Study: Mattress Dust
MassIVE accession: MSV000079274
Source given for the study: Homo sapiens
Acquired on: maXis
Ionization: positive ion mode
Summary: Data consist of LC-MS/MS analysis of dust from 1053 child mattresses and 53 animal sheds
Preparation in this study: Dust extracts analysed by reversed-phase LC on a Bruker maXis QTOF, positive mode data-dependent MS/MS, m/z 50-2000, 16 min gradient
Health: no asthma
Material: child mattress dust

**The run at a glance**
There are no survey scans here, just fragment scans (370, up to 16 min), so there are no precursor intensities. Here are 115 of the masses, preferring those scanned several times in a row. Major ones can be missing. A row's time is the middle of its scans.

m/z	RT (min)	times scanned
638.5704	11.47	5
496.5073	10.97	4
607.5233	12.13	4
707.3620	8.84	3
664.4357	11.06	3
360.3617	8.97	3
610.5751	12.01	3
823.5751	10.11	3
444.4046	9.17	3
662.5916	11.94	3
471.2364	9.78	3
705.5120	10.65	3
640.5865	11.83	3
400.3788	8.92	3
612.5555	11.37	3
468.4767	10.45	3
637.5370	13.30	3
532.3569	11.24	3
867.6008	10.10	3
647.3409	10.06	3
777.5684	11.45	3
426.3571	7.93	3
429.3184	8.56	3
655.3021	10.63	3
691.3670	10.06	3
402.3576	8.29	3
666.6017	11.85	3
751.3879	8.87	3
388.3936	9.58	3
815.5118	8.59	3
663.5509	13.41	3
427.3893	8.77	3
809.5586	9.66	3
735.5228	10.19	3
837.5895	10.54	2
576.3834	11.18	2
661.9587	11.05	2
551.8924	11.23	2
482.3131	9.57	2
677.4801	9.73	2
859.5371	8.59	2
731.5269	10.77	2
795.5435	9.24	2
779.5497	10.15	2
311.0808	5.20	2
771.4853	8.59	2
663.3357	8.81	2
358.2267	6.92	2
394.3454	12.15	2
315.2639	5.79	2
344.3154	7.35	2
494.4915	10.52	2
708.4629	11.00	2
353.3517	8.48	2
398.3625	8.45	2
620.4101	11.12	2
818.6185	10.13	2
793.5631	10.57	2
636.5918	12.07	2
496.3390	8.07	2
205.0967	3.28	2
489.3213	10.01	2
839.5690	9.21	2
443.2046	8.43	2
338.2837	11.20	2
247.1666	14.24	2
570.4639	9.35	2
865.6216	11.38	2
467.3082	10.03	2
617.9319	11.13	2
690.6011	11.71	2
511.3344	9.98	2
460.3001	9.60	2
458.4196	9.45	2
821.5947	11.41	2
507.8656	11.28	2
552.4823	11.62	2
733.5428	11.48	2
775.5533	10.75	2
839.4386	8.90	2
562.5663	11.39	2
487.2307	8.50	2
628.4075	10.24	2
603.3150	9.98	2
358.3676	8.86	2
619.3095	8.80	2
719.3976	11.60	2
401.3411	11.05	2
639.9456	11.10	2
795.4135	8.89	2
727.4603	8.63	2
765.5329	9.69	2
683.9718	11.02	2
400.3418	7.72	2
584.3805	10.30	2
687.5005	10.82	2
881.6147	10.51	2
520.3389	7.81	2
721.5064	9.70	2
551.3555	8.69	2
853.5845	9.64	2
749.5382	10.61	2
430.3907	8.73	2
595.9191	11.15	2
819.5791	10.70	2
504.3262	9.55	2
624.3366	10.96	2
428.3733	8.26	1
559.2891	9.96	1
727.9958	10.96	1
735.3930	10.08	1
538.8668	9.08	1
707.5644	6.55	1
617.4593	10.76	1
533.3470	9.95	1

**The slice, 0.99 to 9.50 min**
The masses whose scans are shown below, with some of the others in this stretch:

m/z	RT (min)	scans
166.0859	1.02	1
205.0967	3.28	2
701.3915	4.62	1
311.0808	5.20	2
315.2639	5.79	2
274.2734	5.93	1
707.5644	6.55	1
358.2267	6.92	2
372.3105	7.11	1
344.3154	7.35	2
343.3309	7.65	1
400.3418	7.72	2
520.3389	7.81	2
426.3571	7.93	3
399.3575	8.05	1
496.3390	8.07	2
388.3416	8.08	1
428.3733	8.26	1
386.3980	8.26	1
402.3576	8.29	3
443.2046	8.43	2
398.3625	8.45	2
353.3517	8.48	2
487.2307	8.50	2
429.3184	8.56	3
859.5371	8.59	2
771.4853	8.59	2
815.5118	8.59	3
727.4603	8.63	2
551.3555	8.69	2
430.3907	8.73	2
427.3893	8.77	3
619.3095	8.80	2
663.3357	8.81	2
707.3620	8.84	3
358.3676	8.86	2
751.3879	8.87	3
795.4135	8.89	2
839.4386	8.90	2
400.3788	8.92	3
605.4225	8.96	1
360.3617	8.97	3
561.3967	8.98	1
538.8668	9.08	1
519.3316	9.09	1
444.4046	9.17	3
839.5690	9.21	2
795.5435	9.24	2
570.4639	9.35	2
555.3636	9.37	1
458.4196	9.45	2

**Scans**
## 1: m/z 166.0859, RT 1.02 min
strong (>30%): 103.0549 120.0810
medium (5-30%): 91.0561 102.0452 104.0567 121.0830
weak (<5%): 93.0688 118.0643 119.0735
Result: [M+H]+ of C9H11NO2; a weak lead is Phenylalanine, NC(Cc1ccccc1)C(=O)O or something close to it.
Assigned peaks: 103.0549 = C8H7+ loss of CH5NO2 | 118.0643 = C8H8N+ loss of CH4O2 | 120.0810 = C8H10N+ loss of CH2O2
Ranked candidates for C9H11NO2 [M+H]+: Phenylalanine, NC(Cc1ccccc1)C(=O)O 0.36 | not listed 0.64

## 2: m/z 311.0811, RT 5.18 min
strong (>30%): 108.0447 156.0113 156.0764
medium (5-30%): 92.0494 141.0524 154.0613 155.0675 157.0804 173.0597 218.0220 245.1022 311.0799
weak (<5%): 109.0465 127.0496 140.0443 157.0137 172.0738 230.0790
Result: [M+H]+ of C12H14N4O4S, probably Sulfadimethoxine, COc1cc(NS(=O)(=O)c2ccc(N)cc2)nc(OC)n1. Likely class: Benzene and substituted derivatives.
Assigned peaks: 92.0494 = C6H6N+ (piece *c1ccc(N)cc1) | 108.0447 = C6H6NO+ | 127.0496 = C5H7N2O2+ | 154.0613 = C6H8N3O2+ (piece *Nc1cc(OC)nc(OC)n1) | 156.0113 = C6H6NO2S+ (piece *S(=O)(=O)c1ccc(N)cc1) | 156.0764 = C6H10N3O2+ (piece *Nc1cc(OC)nc(OC)n1) | 245.1022 = C12H13N4O2+ loss of H2O2S | 311.0799 = C12H15N4O4S+ (precursor)
Ranked candidates for C12H14N4O4S [M+H]+: Sulfadimethoxine, COc1cc(NS(=O)(=O)c2ccc(N)cc2)nc(OC)n1 0.78 | sulphamoprine, COc1cc(OC)nc(NS(=O)(=O)c2ccc(N)cc2)n1 0.09 | Sulfadoxine, COc1ncnc(NS(=O)(=O)c2ccc(N)cc2)c1OC 0.05 | not listed 0.08

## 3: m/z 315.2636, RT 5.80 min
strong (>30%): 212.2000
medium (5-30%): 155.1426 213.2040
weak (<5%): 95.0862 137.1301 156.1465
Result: [M+H]+ of C17H34N2O3; best candidate, uncertain: 2-[3-(decanoylamino)propyl-dimethylazaniumyl]acetate, CCCCCCCCCC(=O)NCCC[N+](C)(C)CC(=O)[O-].
Assigned peaks: 155.1426 = C10H19O+ | 212.2000 = C13H26NO+
Ranked candidates for C17H34N2O3 [M+H]+: 2-[3-(decanoylamino)propyl-dimethylazaniumyl]acetate, CCCCCCCCCC(=O)NCCC[N+](C)(C)CC(=O)[O-] 0.54 | not listed 0.46

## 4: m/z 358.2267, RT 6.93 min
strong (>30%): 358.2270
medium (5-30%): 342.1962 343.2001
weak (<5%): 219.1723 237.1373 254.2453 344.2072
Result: [M]+ of C24H28N3; best candidate, uncertain: CNc1ccc(C(=C2C=CC(=[N+](C)C)C=C2)c2ccc(N(C)C)cc2)cc1.
Assigned peaks: 237.1373 = C16H17N2+ | 342.1962 = C23H24N3+ loss of CH4 | 358.2270 = C24H28N3+ (precursor)
Ranked candidates for C24H28N3 [M]+: CNc1ccc(C(=C2C=CC(=[N+](C)C)C=C2)c2ccc(N(C)C)cc2)cc1 0.57 | not listed 0.43

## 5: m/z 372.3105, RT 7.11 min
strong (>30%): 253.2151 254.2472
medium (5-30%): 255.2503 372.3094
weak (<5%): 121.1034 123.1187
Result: Ion formula probably C21H42NO4+.
Assigned peaks: 253.2151 = C16H29O2+ | 254.2472 = C16H32NO+ | 372.3094 = C21H42NO4+ (precursor)
Ranked candidates for C21H42NO4 [M]+: CCCCCCCCCCCC(CC(=O)OCC[N+](C)(C)C)OC(C)=O (in silico) 0.11 | not listed 0.89

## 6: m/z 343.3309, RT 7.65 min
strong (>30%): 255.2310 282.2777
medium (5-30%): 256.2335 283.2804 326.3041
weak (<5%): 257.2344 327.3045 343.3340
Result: C20H43N2O2+; most likely C20H42N2O2 as [M+H]+. No structure assigned.
Assigned peaks: 255.2310 = C16H31O2+ loss of C4H12N2 | 282.2777 = C18H36NO+ loss of C2H7NO | 326.3041 = C20H40NO2+ loss of NH3 | 343.3340 = C20H43N2O2+ (precursor)

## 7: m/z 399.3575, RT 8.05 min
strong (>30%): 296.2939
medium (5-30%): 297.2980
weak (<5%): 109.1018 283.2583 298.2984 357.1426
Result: [M+H]+ of C23H46N2O3; probably pendecamaine, CCCCCCCCCCCCCCCC(=O)NCCC[N+](C)(C)CC(=O)[O-] or a near isomer. Likely class: Carboxylic acids and derivatives.
Assigned peaks: 296.2939 = C19H38NO+

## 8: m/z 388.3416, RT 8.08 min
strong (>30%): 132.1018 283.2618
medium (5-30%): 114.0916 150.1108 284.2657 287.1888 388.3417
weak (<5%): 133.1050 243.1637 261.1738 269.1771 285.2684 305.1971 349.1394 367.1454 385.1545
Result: [M+H]+ of C22H45NO4; a weak lead is 2-[bis(2-hydroxyethyl)amino]ethyl hexadecanoate, CCCCCCCCCCCCCCCC(=O)OCCN(CCO)CCO or something close to it. Likely class: Fatty Acyls.
Assigned peaks: 114.0916 = C6H12NO+ | 132.1018 = C6H14NO2+ | 150.1108 = C6H16NO3+ | 283.2618 = C18H35O2+ | 388.3417 = C22H46NO4+ (precursor)
Ranked candidates for C22H45NO4 [M+H]+: 2-[bis(2-hydroxyethyl)amino]ethyl hexadecanoate, CCCCCCCCCCCCCCCC(=O)OCCN(CCO)CCO 0.41 | not listed 0.59

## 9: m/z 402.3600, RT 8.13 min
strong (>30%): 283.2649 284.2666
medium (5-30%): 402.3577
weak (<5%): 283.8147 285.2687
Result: [M]+ of C23H48NO4; probably 2-hexadecanoyloxyethyl-bis(2-hydroxyethyl)-methylazanium, CCCCCCCCCCCCCCCC(=O)OCC[N+](C)(CCO)CCO or a near isomer.
Assigned peaks: 283.2649 = C18H35O2+ | 402.3577 = C23H48NO4+ (precursor)

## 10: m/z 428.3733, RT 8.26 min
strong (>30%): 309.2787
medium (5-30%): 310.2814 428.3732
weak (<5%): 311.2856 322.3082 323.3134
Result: [M]+ of C25H50NO4; a weak lead is CCCCCCCCC=CCCCCCCCC(=O)OCC[N+](C)(CCO)CCO or something close to it.
Assigned peaks: 309.2787 = C20H37O2+ | 428.3732 = C25H50NO4+ (precursor)

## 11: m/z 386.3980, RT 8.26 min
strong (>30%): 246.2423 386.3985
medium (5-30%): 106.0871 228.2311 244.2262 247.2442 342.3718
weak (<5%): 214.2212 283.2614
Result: [M]+ of C24H52NO2; probably didecyl-bis(2-hydroxyethyl)azanium, CCCCCCCCCC[N+](CCO)(CCO)CCCCCCCCCC or a near isomer.
Assigned peaks: 106.0871 = C4H12NO2+ | 228.2311 = C14H30NO+ | 244.2262 = C14H30NO2+ | 246.2423 = C14H32NO2+ | 342.3718 = C22H48NO+ loss of C2H4O | 386.3985 = C24H52NO2+ (precursor)

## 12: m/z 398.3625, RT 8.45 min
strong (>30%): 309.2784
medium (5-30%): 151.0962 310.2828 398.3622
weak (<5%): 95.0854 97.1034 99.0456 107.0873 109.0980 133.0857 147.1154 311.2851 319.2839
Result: [M]+ of C24H48NO3; a weak lead is CCCCCCCCC=CCCCCCCCC(=O)OCC[N+](C)(C)CCO or something close to it. Likely class: Fatty Acyls.
Assigned peaks: 309.2784 = C20H37O2+ loss of C4H11NO | 398.3622 = C24H48NO3+ (precursor)

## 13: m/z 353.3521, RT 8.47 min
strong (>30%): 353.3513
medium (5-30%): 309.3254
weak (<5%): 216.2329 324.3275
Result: Ion formula probably C22H45N2O+.
Assigned peaks: 216.2329 = C13H30NO+ | 309.3254 = C20H41N2+ loss of C2H4O | 324.3275 = C21H42NO+ loss of CH3N | 353.3513 = C22H45N2O+ (precursor)
Ranked candidates: 2-(2-heptadecyl-4,5-dihydroimidazol-1-yl)ethanol, CCCCCCCCCCCCCCCCCC1=NCCN1CCO as [M+H]+ 0.15 | CCCCCCCCCCCCCCCC1=NCC[N+]1(CC)CCO as [M]+ 0.03 | not listed 0.82

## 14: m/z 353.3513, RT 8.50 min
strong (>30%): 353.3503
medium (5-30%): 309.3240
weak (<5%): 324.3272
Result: Ion formula probably C22H45N2O+.
Assigned peaks: 309.3240 = C20H41N2+ loss of C2H4O | 324.3272 = C21H42NO+ loss of CH3N | 353.3503 = C22H45N2O+ (precursor)
Ranked candidates: 2-(2-heptadecyl-4,5-dihydroimidazol-1-yl)ethanol, CCCCCCCCCCCCCCCCCC1=NCCN1CCO as [M+H]+ 0.39 | 1-(2-heptadecyl-4,5-dihydroimidazol-1-yl)ethanol, CCCCCCCCCCCCCCCCCC1=NCCN1C(C)O as [M+H]+ 0.07 | CCCCCCCCCCCCCCCC1=NCC[N+]1(CC)CCO as [M]+ 0.04 | not listed 0.50

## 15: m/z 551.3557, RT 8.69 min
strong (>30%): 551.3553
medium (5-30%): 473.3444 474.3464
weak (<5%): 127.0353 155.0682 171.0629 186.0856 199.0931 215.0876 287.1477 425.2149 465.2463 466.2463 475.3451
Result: Ion formula probably C29H52NaO8+.

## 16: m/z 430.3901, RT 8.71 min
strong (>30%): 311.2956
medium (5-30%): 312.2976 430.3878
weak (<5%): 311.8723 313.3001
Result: [M]+ of C25H52NO4; a weak lead is bis(2-hydroxyethyl)-methyl-(2-octadecanoyloxyethyl)azanium, CCCCCCCCCCCCCCCCCC(=O)OCC[N+](C)(CCO)CCO or something close to it.
Assigned peaks: 311.2956 = C20H39O2+ | 430.3878 = C25H52NO4+ (precursor)

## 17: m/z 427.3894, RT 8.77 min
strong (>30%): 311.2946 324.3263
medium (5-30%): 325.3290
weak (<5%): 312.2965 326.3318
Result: [M+H]+ of C25H50N2O3; a weak lead is carboxymethyl-dimethyl-[3-(octadecanoylamino)propyl]azanium, CCCCCCCCCCCCCCCCCC(=O)NCCC[N+](C)(C)CC(=O)[O-] or something close to it.
Assigned peaks: 311.2946 = C20H39O2+ | 324.3263 = C21H42NO+

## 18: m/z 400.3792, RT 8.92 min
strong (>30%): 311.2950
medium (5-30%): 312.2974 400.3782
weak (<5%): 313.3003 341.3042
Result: [M]+ of C24H50NO3; a weak lead is 2-hydroxyethyl-dimethyl-(2-octadecanoyloxyethyl)azanium, CCCCCCCCCCCCCCCCCC(=O)OCC[N+](C)(C)CCO or something close to it.
Assigned peaks: 311.2950 = C20H39O2+ loss of C4H11NO | 400.3782 = C24H50NO3+ (precursor)

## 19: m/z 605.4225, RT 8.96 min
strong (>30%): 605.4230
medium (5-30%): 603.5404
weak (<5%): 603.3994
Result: Composition C30H62NaO10+; not identified further. Another ion of the same compound would help confirm this.

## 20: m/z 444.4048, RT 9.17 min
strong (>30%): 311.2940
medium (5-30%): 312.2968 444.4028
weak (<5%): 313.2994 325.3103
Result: Ion formula probably C26H54NO4+.
Assigned peaks: 311.2940 = C20H39O2+ | 444.4028 = C26H54NO4+ (precursor)
Ranked candidates for C26H54NO4 [M]+: CCCCCCCCCCCCCCCCCC(=O)OCC[N+](C)(C)CCOCCO (in silico) 0.11 | not listed 0.89

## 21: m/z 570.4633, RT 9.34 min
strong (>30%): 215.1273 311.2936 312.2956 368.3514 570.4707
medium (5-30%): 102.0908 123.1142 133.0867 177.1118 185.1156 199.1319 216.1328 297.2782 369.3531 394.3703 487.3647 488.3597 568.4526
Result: C29H64NO9+; most likely C29H60O9 as [M+NH4]+. No structure assigned. Likely class: Organooxygen compounds. A better scan would help confirm this.
Assigned peaks: 133.0867 = C6H13O3+ | 177.1118 = C8H17O4+ | 185.1156 = C10H17O3+ | 199.1319 = C11H19O3+ | 215.1273 = C11H19O4+ | 297.2782 = C19H37O2+ | 311.2936 = C20H39O2+
Ranked candidates for C29H60O9 [M+NH4]+: CCCCCCCCCCCCCOCCOCCOCCOCCOCCOCCOCCOCCO 0.25 | CC(C)CCCCCCCCCCOCCOCCOCCOCCOCCOCCOCCOCCO 0.09 | not listed 0.66

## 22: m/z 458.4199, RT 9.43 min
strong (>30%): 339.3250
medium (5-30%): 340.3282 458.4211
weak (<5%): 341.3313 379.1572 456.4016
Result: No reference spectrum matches. Tentative formulas, best first: C27H56NO4+, score 0.56.

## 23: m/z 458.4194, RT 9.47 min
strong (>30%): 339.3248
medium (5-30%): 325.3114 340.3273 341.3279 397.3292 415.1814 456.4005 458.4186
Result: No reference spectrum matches. Tentative formulas, best first: C27H56NO4+, score 0.46.

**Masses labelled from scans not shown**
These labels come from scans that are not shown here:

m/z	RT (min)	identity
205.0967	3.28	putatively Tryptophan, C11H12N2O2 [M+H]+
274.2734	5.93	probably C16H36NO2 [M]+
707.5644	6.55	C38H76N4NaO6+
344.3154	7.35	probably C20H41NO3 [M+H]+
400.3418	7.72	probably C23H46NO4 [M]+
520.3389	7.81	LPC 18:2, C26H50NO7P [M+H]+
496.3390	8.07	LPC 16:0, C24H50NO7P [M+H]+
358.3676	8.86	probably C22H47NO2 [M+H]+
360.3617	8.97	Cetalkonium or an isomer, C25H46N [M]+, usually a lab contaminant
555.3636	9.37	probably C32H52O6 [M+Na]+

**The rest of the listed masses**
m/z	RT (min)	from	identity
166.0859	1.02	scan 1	tentatively Phenylalanine or an isomer, C9H11NO2 [M+H]+
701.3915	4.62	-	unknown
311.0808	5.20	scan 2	likely Sulfadimethoxine, C12H14N4O4S [M+H]+, often an added standard
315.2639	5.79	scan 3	tentatively 2-[3-(decanoylamino)propyl-dimethylazaniumyl]acetate, C17H34N2O3 [M+H]+, usually a lab contaminant
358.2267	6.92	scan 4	tentatively CNc1ccc(C(=C2C=CC(=[N+](C)C)C=C2)c2ccc(N(C)C)cc2)cc1, C24H28N3 [M]+, usually a lab contaminant
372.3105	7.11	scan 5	tentatively C21H42NO4+
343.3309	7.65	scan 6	probably C20H42N2O2 [M+H]+
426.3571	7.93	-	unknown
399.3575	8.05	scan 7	likely pendecamaine or an isomer, C23H46N2O3 [M+H]+, usually a lab contaminant
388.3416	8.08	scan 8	tentatively 2-[bis(2-hydroxyethyl)amino]ethyl hexadecanoate or an isomer, C22H45NO4 [M+H]+, usually a lab contaminant
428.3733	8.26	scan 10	tentatively CCCCCCCCC=CCCCCCCCC(=O)OCC[N+](C)(CCO)CCO or an isomer, C25H50NO4 [M]+, usually a lab contaminant
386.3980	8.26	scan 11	likely didecyl-bis(2-hydroxyethyl)azanium or an isomer, C24H52NO2 [M]+, usually a lab contaminant
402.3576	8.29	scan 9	likely 2-hexadecanoyloxyethyl-bis(2-hydroxyethyl)-methylazanium or an isomer, C23H48NO4 [M]+, usually a lab contaminant
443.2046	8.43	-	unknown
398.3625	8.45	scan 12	tentatively CCCCCCCCC=CCCCCCCCC(=O)OCC[N+](C)(C)CCO or an isomer, C24H48NO3 [M]+, usually a lab contaminant
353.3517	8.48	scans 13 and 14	tentatively C22H45N2O+
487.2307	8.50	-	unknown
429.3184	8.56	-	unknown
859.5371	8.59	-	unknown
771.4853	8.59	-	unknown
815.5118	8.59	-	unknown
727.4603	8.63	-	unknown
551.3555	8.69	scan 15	tentatively C29H52NaO8+
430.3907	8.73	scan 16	tentatively bis(2-hydroxyethyl)-methyl-(2-octadecanoyloxyethyl)azanium or an isomer, C25H52NO4 [M]+, usually a lab contaminant
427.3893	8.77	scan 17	tentatively carboxymethyl-dimethyl-[3-(octadecanoylamino)propyl]azanium or an isomer, C25H50N2O3 [M+H]+, usually a lab contaminant
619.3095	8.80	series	likely a PEG-type polymer or detergent, one of a series 44.026 Da apart in neutral mass
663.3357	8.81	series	likely a PEG-type polymer or detergent, one of a series 44.026 Da apart in neutral mass
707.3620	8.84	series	likely a PEG-type polymer or detergent, one of a series 44.026 Da apart in neutral mass
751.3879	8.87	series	likely a PEG-type polymer or detergent, one of a series 44.026 Da apart in neutral mass
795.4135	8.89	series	likely a PEG-type polymer or detergent, one of a series 44.026 Da apart in neutral mass
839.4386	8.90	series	likely a PEG-type polymer or detergent, one of a series 44.026 Da apart in neutral mass
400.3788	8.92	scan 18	tentatively 2-hydroxyethyl-dimethyl-(2-octadecanoyloxyethyl)azanium or an isomer, C24H50NO3 [M]+, usually a lab contaminant
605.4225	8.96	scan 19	probably C30H62NaO10+
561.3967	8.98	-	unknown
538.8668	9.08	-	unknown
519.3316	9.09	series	likely a PEG-type polymer or detergent, one of a series 44.026 Da apart in neutral mass
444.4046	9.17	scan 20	tentatively C26H54NO4+
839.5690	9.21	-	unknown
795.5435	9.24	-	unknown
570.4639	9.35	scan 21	probably C29H60O9 [M+NH4]+
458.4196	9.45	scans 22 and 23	unknown